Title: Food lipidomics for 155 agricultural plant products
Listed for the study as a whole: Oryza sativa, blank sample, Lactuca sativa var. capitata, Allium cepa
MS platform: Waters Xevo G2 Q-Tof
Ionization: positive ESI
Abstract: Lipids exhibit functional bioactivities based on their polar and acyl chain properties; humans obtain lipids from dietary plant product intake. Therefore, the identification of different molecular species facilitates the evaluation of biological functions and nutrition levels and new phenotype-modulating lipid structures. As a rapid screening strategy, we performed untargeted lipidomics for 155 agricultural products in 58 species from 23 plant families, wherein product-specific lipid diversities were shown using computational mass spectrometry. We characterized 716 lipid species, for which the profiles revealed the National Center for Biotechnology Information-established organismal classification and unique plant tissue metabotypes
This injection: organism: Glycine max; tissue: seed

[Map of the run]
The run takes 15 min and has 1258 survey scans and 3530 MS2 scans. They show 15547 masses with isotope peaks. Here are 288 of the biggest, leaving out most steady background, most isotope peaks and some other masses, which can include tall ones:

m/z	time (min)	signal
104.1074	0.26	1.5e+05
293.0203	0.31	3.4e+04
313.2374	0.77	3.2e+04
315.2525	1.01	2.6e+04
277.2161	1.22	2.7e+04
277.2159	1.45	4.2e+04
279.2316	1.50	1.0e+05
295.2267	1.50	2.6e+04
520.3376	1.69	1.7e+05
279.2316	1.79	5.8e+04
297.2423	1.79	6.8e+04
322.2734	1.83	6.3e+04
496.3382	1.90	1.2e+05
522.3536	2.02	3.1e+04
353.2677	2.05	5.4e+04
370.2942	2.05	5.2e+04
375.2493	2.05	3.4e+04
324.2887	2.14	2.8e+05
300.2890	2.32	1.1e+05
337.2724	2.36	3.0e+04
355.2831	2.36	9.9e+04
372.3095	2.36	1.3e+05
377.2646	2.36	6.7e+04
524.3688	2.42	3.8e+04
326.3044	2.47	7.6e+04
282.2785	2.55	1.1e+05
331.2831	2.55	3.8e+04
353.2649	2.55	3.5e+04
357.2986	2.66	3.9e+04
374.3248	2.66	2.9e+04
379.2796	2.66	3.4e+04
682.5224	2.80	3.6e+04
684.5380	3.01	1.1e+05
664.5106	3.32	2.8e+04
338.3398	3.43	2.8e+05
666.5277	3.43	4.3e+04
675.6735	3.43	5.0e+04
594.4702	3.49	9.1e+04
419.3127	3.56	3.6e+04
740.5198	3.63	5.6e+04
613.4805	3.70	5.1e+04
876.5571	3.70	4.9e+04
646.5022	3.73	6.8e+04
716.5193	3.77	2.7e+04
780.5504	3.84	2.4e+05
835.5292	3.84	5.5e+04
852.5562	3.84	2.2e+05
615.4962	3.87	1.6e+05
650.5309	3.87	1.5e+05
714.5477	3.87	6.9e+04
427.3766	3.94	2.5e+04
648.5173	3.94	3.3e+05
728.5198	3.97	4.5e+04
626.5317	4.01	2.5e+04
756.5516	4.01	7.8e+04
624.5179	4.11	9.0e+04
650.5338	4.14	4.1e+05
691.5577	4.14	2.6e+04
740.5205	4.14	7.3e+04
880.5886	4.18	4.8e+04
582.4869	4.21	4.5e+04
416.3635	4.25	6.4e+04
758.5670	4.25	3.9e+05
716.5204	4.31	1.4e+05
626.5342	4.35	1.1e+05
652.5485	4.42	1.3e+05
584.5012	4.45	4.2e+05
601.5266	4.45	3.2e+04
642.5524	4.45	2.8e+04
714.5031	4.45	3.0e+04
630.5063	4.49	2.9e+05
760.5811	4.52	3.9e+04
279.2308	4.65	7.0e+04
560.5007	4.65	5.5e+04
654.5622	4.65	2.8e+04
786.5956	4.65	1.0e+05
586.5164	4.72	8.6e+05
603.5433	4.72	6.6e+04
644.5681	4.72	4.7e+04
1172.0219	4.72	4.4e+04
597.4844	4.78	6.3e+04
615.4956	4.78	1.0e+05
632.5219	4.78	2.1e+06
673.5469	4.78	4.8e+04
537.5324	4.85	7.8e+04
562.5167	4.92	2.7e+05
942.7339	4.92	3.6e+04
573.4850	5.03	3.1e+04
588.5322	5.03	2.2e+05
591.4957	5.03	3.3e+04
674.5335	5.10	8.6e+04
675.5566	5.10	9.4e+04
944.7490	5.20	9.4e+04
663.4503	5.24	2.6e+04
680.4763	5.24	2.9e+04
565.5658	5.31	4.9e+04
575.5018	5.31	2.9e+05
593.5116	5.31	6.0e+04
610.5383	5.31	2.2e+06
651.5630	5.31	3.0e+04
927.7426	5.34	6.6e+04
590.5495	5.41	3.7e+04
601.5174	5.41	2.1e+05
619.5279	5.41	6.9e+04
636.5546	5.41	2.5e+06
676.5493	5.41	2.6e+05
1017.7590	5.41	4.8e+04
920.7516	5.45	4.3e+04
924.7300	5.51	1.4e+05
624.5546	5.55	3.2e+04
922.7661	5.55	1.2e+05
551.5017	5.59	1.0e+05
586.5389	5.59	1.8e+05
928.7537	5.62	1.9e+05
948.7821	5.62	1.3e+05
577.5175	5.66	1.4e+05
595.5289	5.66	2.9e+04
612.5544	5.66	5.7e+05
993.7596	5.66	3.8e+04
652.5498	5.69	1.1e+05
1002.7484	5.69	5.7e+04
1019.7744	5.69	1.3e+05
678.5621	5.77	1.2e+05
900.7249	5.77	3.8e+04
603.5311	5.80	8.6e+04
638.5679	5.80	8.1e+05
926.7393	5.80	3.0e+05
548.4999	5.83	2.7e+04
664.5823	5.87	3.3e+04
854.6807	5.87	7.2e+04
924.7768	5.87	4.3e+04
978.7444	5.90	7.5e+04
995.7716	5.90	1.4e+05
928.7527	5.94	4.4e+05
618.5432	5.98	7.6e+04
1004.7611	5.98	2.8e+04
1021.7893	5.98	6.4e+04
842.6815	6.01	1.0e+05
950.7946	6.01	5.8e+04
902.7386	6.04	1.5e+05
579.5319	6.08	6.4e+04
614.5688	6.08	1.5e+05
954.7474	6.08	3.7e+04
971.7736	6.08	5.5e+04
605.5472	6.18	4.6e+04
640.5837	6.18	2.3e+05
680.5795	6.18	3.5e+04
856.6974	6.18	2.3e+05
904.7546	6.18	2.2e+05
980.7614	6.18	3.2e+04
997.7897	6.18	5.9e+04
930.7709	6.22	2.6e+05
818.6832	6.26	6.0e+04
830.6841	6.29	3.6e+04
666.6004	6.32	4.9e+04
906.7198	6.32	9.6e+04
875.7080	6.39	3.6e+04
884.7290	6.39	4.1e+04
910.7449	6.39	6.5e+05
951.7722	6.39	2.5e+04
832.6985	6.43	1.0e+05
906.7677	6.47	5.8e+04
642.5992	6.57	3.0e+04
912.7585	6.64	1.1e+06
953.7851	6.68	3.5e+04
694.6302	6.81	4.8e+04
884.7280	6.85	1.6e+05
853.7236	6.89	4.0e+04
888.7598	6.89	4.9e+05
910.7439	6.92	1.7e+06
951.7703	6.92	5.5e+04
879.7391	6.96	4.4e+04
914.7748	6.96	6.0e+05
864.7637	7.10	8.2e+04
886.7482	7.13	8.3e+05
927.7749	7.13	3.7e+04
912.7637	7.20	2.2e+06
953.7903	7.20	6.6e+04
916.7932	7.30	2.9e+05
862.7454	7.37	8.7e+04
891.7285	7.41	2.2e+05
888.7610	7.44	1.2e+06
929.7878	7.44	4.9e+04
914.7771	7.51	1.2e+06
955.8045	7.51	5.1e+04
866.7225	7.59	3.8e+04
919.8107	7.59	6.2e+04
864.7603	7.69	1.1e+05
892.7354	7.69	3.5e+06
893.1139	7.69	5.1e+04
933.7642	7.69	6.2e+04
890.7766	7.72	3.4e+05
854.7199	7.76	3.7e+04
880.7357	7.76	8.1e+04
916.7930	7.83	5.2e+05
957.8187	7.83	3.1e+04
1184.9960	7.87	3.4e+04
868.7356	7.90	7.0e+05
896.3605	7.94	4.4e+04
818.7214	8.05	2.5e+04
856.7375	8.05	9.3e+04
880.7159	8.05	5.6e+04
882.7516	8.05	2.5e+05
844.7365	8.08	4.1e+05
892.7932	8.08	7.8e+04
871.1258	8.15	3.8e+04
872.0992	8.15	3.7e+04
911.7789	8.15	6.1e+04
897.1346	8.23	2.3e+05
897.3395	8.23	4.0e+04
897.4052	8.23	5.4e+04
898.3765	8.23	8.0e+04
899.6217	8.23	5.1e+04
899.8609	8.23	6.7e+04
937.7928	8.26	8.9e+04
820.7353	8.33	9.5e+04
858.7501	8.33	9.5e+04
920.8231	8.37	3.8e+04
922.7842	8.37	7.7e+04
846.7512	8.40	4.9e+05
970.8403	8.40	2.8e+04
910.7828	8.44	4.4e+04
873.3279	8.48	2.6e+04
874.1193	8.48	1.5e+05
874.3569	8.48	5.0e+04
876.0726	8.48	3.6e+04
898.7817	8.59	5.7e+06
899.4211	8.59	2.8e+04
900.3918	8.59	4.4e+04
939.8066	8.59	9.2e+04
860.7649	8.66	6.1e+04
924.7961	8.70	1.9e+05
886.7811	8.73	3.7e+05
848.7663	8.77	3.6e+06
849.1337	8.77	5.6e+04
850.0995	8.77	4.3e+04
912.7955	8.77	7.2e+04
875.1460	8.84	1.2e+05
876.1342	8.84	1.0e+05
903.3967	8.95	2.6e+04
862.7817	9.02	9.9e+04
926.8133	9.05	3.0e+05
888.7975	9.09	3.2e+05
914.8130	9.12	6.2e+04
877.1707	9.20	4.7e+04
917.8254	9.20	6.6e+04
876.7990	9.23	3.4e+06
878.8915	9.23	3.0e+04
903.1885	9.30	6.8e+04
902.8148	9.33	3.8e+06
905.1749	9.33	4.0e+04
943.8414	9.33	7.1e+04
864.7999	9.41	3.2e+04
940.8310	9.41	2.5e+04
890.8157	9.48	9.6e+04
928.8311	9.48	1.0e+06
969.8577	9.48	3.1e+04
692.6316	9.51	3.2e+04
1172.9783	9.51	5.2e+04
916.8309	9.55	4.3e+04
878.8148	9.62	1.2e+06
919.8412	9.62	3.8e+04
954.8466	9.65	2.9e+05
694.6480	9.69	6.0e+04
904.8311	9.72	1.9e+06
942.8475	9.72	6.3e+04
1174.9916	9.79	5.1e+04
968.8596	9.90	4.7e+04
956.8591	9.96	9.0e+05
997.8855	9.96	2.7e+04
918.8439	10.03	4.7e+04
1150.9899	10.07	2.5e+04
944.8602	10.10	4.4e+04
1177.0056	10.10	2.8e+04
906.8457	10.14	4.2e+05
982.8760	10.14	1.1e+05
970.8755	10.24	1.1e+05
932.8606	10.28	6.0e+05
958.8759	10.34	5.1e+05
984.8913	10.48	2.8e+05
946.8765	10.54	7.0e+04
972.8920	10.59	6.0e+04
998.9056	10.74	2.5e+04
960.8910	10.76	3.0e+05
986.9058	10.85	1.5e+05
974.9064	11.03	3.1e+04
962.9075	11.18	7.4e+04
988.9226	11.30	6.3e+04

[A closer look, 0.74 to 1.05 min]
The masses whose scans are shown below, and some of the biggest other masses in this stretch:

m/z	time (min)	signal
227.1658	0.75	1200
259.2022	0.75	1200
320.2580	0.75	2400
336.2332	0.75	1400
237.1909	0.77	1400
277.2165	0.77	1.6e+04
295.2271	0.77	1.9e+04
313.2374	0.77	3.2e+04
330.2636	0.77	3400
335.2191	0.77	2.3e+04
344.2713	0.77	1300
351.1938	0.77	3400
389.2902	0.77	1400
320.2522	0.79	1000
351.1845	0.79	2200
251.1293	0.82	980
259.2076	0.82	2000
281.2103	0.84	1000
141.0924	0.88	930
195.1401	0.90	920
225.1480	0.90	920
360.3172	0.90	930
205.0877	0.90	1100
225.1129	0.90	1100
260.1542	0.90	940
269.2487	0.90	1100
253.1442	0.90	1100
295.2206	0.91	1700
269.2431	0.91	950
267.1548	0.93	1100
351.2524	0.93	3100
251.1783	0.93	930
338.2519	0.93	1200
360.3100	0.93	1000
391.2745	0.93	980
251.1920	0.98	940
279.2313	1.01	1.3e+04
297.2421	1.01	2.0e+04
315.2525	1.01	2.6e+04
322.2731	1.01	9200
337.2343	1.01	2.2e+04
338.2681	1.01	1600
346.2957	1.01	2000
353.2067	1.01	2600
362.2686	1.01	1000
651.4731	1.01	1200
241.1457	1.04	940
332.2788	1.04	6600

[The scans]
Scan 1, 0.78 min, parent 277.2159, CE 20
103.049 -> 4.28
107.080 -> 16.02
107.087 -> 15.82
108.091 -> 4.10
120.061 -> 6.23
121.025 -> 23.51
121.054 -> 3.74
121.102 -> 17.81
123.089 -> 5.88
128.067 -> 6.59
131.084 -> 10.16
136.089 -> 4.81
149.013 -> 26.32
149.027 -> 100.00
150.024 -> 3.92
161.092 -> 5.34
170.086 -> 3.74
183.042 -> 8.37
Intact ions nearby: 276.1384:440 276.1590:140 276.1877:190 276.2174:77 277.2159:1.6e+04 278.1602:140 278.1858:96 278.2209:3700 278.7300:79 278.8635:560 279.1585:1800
Ion formula probably C18H29O2+. This spectrum alone may not be enough to confirm it. Some main peaks are unassigned, so the spectrum may be mixed.

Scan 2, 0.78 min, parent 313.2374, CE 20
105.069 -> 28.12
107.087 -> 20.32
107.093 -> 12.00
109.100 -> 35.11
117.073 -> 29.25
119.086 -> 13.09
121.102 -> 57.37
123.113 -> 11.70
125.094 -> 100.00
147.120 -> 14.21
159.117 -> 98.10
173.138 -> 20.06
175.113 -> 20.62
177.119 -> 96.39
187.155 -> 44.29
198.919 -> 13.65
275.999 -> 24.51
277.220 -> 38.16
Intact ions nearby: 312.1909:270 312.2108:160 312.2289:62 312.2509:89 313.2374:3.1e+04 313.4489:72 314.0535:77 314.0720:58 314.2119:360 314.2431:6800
Ion formula probably C18H33O4+. This spectrum alone may not be enough to confirm it. Some main peaks are unassigned, so the spectrum may be mixed.

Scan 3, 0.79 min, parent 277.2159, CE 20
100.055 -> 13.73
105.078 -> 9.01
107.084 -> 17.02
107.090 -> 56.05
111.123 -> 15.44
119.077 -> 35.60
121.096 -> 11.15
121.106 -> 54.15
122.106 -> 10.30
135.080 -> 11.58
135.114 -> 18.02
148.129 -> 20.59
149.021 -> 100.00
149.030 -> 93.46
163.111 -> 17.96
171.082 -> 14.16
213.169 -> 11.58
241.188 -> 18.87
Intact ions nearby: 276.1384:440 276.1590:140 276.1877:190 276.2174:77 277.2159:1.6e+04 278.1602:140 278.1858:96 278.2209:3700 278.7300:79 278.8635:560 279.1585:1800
Ion formula probably C18H29O2+. This spectrum alone may not be enough to confirm it. Some main peaks are unassigned, so the spectrum may be mixed.

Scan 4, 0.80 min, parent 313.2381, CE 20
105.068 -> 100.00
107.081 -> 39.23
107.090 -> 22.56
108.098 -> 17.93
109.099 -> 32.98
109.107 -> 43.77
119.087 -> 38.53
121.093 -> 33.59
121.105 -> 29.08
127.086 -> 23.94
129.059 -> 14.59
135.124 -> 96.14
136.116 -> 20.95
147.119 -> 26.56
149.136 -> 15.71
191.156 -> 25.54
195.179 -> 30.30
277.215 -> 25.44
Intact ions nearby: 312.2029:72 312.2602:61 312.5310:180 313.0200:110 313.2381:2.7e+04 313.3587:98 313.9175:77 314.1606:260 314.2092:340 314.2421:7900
Ion formula probably C18H33O4+. This spectrum alone may not be enough to confirm it. Some main peaks are unassigned, so the spectrum may be mixed.

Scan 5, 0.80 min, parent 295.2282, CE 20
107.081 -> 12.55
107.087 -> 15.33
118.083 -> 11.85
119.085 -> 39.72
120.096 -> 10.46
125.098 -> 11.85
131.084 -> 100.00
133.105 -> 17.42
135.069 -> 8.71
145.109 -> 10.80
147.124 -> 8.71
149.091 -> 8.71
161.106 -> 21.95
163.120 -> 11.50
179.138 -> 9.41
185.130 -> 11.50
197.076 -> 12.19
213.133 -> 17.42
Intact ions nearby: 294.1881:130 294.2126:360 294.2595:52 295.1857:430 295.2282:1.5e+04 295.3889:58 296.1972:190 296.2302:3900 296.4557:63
By mass alone: 147.124 C5H15N4O+, 119.085 C9H11+. Formula: undetermined. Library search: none.

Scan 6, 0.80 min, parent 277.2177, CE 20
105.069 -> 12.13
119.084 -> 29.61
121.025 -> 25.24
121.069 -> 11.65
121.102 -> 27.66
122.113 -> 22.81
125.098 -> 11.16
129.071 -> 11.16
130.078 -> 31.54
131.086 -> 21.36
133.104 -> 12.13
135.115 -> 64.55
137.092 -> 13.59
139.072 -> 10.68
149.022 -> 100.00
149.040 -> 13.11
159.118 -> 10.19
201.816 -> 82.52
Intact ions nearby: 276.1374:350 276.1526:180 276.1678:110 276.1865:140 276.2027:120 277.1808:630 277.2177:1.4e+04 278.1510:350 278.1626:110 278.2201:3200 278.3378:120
Appears at about the same time as scan 4, which has this ion among its fragments, so it may be a piece broken off in the ion source. Going by this scan only: By mass alone: 159.118 C12H15+, 131.086 C10H11+. Formula: undetermined. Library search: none.

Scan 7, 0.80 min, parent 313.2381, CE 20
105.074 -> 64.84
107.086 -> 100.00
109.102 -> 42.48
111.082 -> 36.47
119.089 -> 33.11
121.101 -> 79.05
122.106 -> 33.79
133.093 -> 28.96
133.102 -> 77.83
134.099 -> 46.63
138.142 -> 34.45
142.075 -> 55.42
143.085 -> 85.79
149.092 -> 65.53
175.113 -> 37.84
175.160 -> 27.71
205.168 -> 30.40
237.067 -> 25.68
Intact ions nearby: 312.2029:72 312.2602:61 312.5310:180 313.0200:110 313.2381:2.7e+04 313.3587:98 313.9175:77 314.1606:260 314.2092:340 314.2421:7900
Ion formula probably C18H33O4+. This spectrum alone may not be enough to confirm it. Some main peaks are unassigned, so the spectrum may be mixed.

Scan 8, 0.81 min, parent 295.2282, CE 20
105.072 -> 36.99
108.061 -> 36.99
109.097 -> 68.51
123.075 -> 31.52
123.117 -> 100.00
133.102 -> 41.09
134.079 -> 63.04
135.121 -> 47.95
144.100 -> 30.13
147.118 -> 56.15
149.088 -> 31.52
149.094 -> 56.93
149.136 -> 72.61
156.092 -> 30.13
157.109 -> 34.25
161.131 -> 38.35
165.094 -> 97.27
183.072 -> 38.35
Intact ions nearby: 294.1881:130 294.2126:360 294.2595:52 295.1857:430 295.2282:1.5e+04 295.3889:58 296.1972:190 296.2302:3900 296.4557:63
By mass alone: 133.102 C10H13+. Formula: undetermined. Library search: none.

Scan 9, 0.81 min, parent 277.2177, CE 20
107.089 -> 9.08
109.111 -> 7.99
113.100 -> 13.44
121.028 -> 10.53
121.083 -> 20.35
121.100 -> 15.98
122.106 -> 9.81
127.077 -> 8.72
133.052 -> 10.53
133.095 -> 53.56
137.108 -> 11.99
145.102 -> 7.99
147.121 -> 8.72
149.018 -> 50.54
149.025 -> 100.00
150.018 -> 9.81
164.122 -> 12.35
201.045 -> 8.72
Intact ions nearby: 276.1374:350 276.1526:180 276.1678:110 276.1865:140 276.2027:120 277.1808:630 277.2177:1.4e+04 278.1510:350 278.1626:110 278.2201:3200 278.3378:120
Appears at about the same time as scan 4, whose fragments include this mass, so it may be a piece formed before the scan. Without that clue: By mass alone: 145.102 C11H13+. Formula: undetermined. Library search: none.

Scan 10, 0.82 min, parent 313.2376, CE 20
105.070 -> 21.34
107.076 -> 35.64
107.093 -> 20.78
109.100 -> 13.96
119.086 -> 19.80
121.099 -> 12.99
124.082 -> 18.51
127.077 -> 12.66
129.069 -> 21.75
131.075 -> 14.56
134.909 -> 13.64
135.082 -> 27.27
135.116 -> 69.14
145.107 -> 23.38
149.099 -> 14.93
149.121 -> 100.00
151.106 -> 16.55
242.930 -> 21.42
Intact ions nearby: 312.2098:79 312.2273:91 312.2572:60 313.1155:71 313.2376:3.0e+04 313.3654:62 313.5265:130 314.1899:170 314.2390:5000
By mass alone: 105.070 C8H9+. Formula: undetermined. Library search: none.

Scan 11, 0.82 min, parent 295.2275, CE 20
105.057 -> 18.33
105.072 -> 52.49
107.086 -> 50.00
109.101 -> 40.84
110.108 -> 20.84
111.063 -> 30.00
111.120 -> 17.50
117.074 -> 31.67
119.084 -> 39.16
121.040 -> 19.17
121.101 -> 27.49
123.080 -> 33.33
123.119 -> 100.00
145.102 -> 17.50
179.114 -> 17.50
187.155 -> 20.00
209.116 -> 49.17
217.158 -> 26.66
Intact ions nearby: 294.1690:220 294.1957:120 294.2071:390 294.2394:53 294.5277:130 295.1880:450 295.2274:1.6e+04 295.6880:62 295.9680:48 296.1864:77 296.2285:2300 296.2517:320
Ion formula probably C18H31O3+. This spectrum alone may not be enough to confirm it. Some main peaks are unassigned, so the spectrum may be mixed.

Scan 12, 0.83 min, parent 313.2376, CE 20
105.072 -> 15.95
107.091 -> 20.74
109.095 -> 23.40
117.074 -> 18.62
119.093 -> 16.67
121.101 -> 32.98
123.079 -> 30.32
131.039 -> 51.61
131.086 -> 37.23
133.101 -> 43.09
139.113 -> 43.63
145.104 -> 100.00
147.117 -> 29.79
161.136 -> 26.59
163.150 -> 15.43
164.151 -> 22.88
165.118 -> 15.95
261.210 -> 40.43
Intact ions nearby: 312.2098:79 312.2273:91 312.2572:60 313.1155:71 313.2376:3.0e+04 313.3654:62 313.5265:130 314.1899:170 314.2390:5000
Formula: undetermined. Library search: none.

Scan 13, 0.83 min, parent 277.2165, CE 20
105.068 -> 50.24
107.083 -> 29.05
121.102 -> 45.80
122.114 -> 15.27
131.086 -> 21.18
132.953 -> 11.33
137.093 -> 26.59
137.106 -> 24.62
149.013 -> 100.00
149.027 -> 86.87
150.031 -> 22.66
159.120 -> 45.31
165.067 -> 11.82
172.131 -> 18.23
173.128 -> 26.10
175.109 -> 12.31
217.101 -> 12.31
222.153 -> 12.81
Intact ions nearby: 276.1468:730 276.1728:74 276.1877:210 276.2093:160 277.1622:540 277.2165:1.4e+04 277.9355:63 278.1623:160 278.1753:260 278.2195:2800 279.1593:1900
Comes out with scan 4, whose fragments include this mass, so it may be a piece broken off in the ion source. Without that clue: Ion formula probably C18H29O2+. This spectrum alone may not be enough to confirm it. Some main peaks are unassigned, so the spectrum may be mixed.

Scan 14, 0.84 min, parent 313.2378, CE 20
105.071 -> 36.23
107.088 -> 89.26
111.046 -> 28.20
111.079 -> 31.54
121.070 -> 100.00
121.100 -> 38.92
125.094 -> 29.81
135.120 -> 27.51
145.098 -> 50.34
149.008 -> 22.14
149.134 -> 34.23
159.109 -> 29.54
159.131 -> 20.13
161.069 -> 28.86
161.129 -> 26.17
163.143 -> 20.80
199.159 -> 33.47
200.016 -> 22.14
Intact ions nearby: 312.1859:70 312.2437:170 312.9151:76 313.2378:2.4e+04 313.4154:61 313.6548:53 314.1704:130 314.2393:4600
Formula: undetermined. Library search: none.

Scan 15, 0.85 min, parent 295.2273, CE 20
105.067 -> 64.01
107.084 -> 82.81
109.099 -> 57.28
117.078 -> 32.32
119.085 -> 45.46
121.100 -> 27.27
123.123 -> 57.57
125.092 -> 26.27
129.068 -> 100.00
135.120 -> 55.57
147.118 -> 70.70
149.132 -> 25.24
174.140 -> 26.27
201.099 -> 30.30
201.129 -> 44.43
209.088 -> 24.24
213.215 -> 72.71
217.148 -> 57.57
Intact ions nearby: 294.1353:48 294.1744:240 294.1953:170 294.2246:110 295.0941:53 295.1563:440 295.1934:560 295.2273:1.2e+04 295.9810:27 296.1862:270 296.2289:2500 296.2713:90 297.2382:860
Ion formula probably C18H31O3+. This spectrum alone may not be enough to confirm it. Some main peaks are unassigned, so the spectrum may be mixed.

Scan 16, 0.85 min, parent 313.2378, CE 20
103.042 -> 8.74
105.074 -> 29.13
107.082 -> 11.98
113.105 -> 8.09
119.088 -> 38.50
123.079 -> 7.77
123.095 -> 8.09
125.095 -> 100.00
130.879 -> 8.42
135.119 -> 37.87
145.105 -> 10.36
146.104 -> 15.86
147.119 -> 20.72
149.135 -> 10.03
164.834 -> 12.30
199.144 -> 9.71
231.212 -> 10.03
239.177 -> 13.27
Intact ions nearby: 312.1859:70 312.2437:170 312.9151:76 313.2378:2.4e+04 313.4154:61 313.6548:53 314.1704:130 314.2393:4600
Ion formula probably C18H33O4+. This spectrum alone may not be enough to confirm it. Some main peaks are unassigned, so the spectrum may be mixed.

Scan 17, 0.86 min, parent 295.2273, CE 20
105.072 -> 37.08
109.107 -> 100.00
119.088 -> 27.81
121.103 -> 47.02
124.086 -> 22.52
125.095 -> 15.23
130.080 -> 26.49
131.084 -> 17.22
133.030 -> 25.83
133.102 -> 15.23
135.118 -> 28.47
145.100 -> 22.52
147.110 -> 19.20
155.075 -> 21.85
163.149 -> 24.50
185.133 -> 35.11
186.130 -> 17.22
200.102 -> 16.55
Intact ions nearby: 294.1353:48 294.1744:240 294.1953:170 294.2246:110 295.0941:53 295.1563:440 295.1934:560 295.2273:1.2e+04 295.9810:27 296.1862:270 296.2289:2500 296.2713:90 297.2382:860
Ion formula probably C18H31O3+. This spectrum alone may not be enough to confirm it. Some main peaks are unassigned, so the spectrum may be mixed.

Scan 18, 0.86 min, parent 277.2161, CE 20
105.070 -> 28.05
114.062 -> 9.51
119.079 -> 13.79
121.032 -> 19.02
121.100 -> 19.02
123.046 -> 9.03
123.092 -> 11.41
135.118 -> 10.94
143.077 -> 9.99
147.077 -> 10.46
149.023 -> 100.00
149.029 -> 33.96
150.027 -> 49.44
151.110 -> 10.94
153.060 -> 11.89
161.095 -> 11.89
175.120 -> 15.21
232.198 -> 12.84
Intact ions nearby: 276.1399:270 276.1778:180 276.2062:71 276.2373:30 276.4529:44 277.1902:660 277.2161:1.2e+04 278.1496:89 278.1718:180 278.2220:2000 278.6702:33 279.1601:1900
Appears at about the same time as scan 4, whose fragments include this mass, so it may be a piece formed before the scan. Without that clue: By mass alone: 105.070 C8H9+. Formula: undetermined. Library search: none.

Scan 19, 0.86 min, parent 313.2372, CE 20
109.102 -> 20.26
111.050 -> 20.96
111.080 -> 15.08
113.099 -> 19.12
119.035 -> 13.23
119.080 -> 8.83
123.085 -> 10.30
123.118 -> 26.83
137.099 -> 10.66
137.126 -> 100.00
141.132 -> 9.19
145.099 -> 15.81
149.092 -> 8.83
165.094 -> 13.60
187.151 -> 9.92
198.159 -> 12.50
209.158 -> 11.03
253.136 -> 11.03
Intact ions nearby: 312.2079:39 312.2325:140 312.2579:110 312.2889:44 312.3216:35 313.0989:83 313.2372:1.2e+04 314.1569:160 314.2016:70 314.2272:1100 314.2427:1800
Ion formula probably C18H33O4+. This spectrum alone may not be enough to confirm it. Some main peaks are unassigned, so the spectrum may be mixed.

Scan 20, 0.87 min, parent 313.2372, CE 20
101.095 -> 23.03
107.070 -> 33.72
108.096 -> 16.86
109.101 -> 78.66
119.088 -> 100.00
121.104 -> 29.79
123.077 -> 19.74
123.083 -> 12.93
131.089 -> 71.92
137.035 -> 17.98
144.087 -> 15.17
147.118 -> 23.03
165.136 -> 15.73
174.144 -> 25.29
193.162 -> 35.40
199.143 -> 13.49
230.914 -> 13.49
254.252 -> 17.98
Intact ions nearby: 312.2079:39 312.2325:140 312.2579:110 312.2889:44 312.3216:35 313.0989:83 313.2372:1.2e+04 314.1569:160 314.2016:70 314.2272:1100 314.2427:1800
By mass alone: 109.101 C8H13+, 107.070 C4H11O3+. Formula: undetermined. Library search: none.

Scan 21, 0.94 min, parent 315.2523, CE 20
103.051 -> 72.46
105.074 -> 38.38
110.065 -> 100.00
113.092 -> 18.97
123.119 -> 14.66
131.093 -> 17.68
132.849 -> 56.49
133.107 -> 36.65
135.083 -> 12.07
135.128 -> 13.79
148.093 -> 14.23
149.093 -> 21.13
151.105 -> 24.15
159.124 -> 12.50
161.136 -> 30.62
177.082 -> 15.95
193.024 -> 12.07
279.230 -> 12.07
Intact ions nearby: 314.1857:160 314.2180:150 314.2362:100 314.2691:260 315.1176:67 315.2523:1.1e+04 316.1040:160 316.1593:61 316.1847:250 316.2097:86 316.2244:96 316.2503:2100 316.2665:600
Ion formula probably C18H35O4+. This ion alone may not settle the call. Some main peaks are unassigned, so the spectrum may be mixed.

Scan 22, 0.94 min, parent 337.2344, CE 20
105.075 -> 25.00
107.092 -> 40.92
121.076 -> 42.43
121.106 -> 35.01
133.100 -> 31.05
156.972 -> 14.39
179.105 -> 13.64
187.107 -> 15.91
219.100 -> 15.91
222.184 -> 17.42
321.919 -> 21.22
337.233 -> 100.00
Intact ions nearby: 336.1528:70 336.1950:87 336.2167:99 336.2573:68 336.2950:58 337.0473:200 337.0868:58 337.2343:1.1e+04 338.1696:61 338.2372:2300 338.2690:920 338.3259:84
Elutes with scan 21, and the two masses fit one molecule, C18H34O4, as [M+H]+ there and [M+Na]+ here. So this ion is probably C18H34NaO4+.

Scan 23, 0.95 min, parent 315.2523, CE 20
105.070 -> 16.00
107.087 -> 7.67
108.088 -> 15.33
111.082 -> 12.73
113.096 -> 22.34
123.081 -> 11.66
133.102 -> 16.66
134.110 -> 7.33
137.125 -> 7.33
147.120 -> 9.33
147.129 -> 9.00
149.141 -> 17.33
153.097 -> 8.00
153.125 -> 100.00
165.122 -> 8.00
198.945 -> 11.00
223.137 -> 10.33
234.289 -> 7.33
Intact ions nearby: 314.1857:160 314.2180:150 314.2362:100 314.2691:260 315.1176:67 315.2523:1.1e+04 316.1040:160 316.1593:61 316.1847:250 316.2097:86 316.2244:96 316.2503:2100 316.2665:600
Ion formula probably C18H35O4+. Some main peaks are unassigned, so the spectrum may be mixed.

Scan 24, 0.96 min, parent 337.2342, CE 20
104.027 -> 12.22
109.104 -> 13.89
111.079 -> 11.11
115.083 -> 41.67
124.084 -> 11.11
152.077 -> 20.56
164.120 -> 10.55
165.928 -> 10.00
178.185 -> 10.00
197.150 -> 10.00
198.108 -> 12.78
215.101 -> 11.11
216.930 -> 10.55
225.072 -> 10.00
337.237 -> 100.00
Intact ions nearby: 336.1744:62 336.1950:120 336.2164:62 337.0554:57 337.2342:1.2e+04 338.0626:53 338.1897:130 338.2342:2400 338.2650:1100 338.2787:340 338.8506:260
Comes out with scan 21, and the two masses fit one molecule, C18H34O4, as [M+H]+ there and [M+Na]+ here. That would make the ion C18H34NaO4+.

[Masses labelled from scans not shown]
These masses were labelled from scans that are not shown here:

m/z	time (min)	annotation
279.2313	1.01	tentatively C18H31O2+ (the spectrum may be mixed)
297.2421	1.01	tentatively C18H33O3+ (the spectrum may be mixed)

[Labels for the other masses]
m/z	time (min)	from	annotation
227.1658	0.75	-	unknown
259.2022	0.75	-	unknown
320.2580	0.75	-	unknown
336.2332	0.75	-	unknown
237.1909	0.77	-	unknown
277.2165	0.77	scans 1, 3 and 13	tentatively C18H29O2+ (the spectrum may be mixed)
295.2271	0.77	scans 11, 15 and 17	tentatively C18H31O3+ (the spectrum may be mixed)
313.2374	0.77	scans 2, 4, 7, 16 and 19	tentatively C18H33O4+ (the spectrum may be mixed), which with 335.2191, 330.2636 and 351.1938 fits [M+H]+ of C18H32O4
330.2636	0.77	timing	probably [M+NH4]+ of the molecule that gives 313.2374 (tentatively C18H32O4)
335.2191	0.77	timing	probably [M+Na]+ of the molecule that gives 313.2374 (tentatively C18H32O4)
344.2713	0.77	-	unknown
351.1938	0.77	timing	probably [M+K]+ of the molecule that gives 313.2374 (tentatively C18H32O4)
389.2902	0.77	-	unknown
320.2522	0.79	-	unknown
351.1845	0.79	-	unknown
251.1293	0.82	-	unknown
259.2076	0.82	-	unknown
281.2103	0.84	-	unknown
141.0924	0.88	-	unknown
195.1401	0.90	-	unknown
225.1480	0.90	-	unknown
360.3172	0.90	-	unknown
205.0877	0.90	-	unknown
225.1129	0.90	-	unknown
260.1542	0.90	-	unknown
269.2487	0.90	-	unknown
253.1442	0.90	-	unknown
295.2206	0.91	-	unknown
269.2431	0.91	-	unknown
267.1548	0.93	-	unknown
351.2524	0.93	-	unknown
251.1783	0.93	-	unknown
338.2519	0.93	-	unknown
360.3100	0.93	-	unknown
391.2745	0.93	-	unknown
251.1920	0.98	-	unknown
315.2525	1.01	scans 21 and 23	tentatively C18H35O4+ (the spectrum may be mixed), which with 337.2343, 332.2788 and 353.2067 fits [M+H]+ of C18H34O4
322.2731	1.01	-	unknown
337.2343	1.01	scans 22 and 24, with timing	probably [M+Na]+ of the molecule that gives 315.2525 (tentatively C18H34O4)
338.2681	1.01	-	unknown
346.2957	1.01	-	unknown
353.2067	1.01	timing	probably [M+K]+ of the molecule that gives 315.2525 (tentatively C18H34O4)
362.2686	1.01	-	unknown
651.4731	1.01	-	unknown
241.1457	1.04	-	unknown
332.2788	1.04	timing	probably [M+NH4]+ of the molecule that gives 315.2525 (tentatively C18H34O4)

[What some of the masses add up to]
- At 0.77 min, 4 masses probably come from one molecule, C18H32O4: 313.2374 [M+H]+, 335.2191 [M+Na]+, 330.2636 [M+NH4]+ and 351.1938 [M+K]+.
- At 1.01 min, 4 masses probably come from one molecule, C18H34O4: 315.2525 [M+H]+, 337.2343 [M+Na]+, 332.2788 [M+NH4]+ and 353.2067 [M+K]+.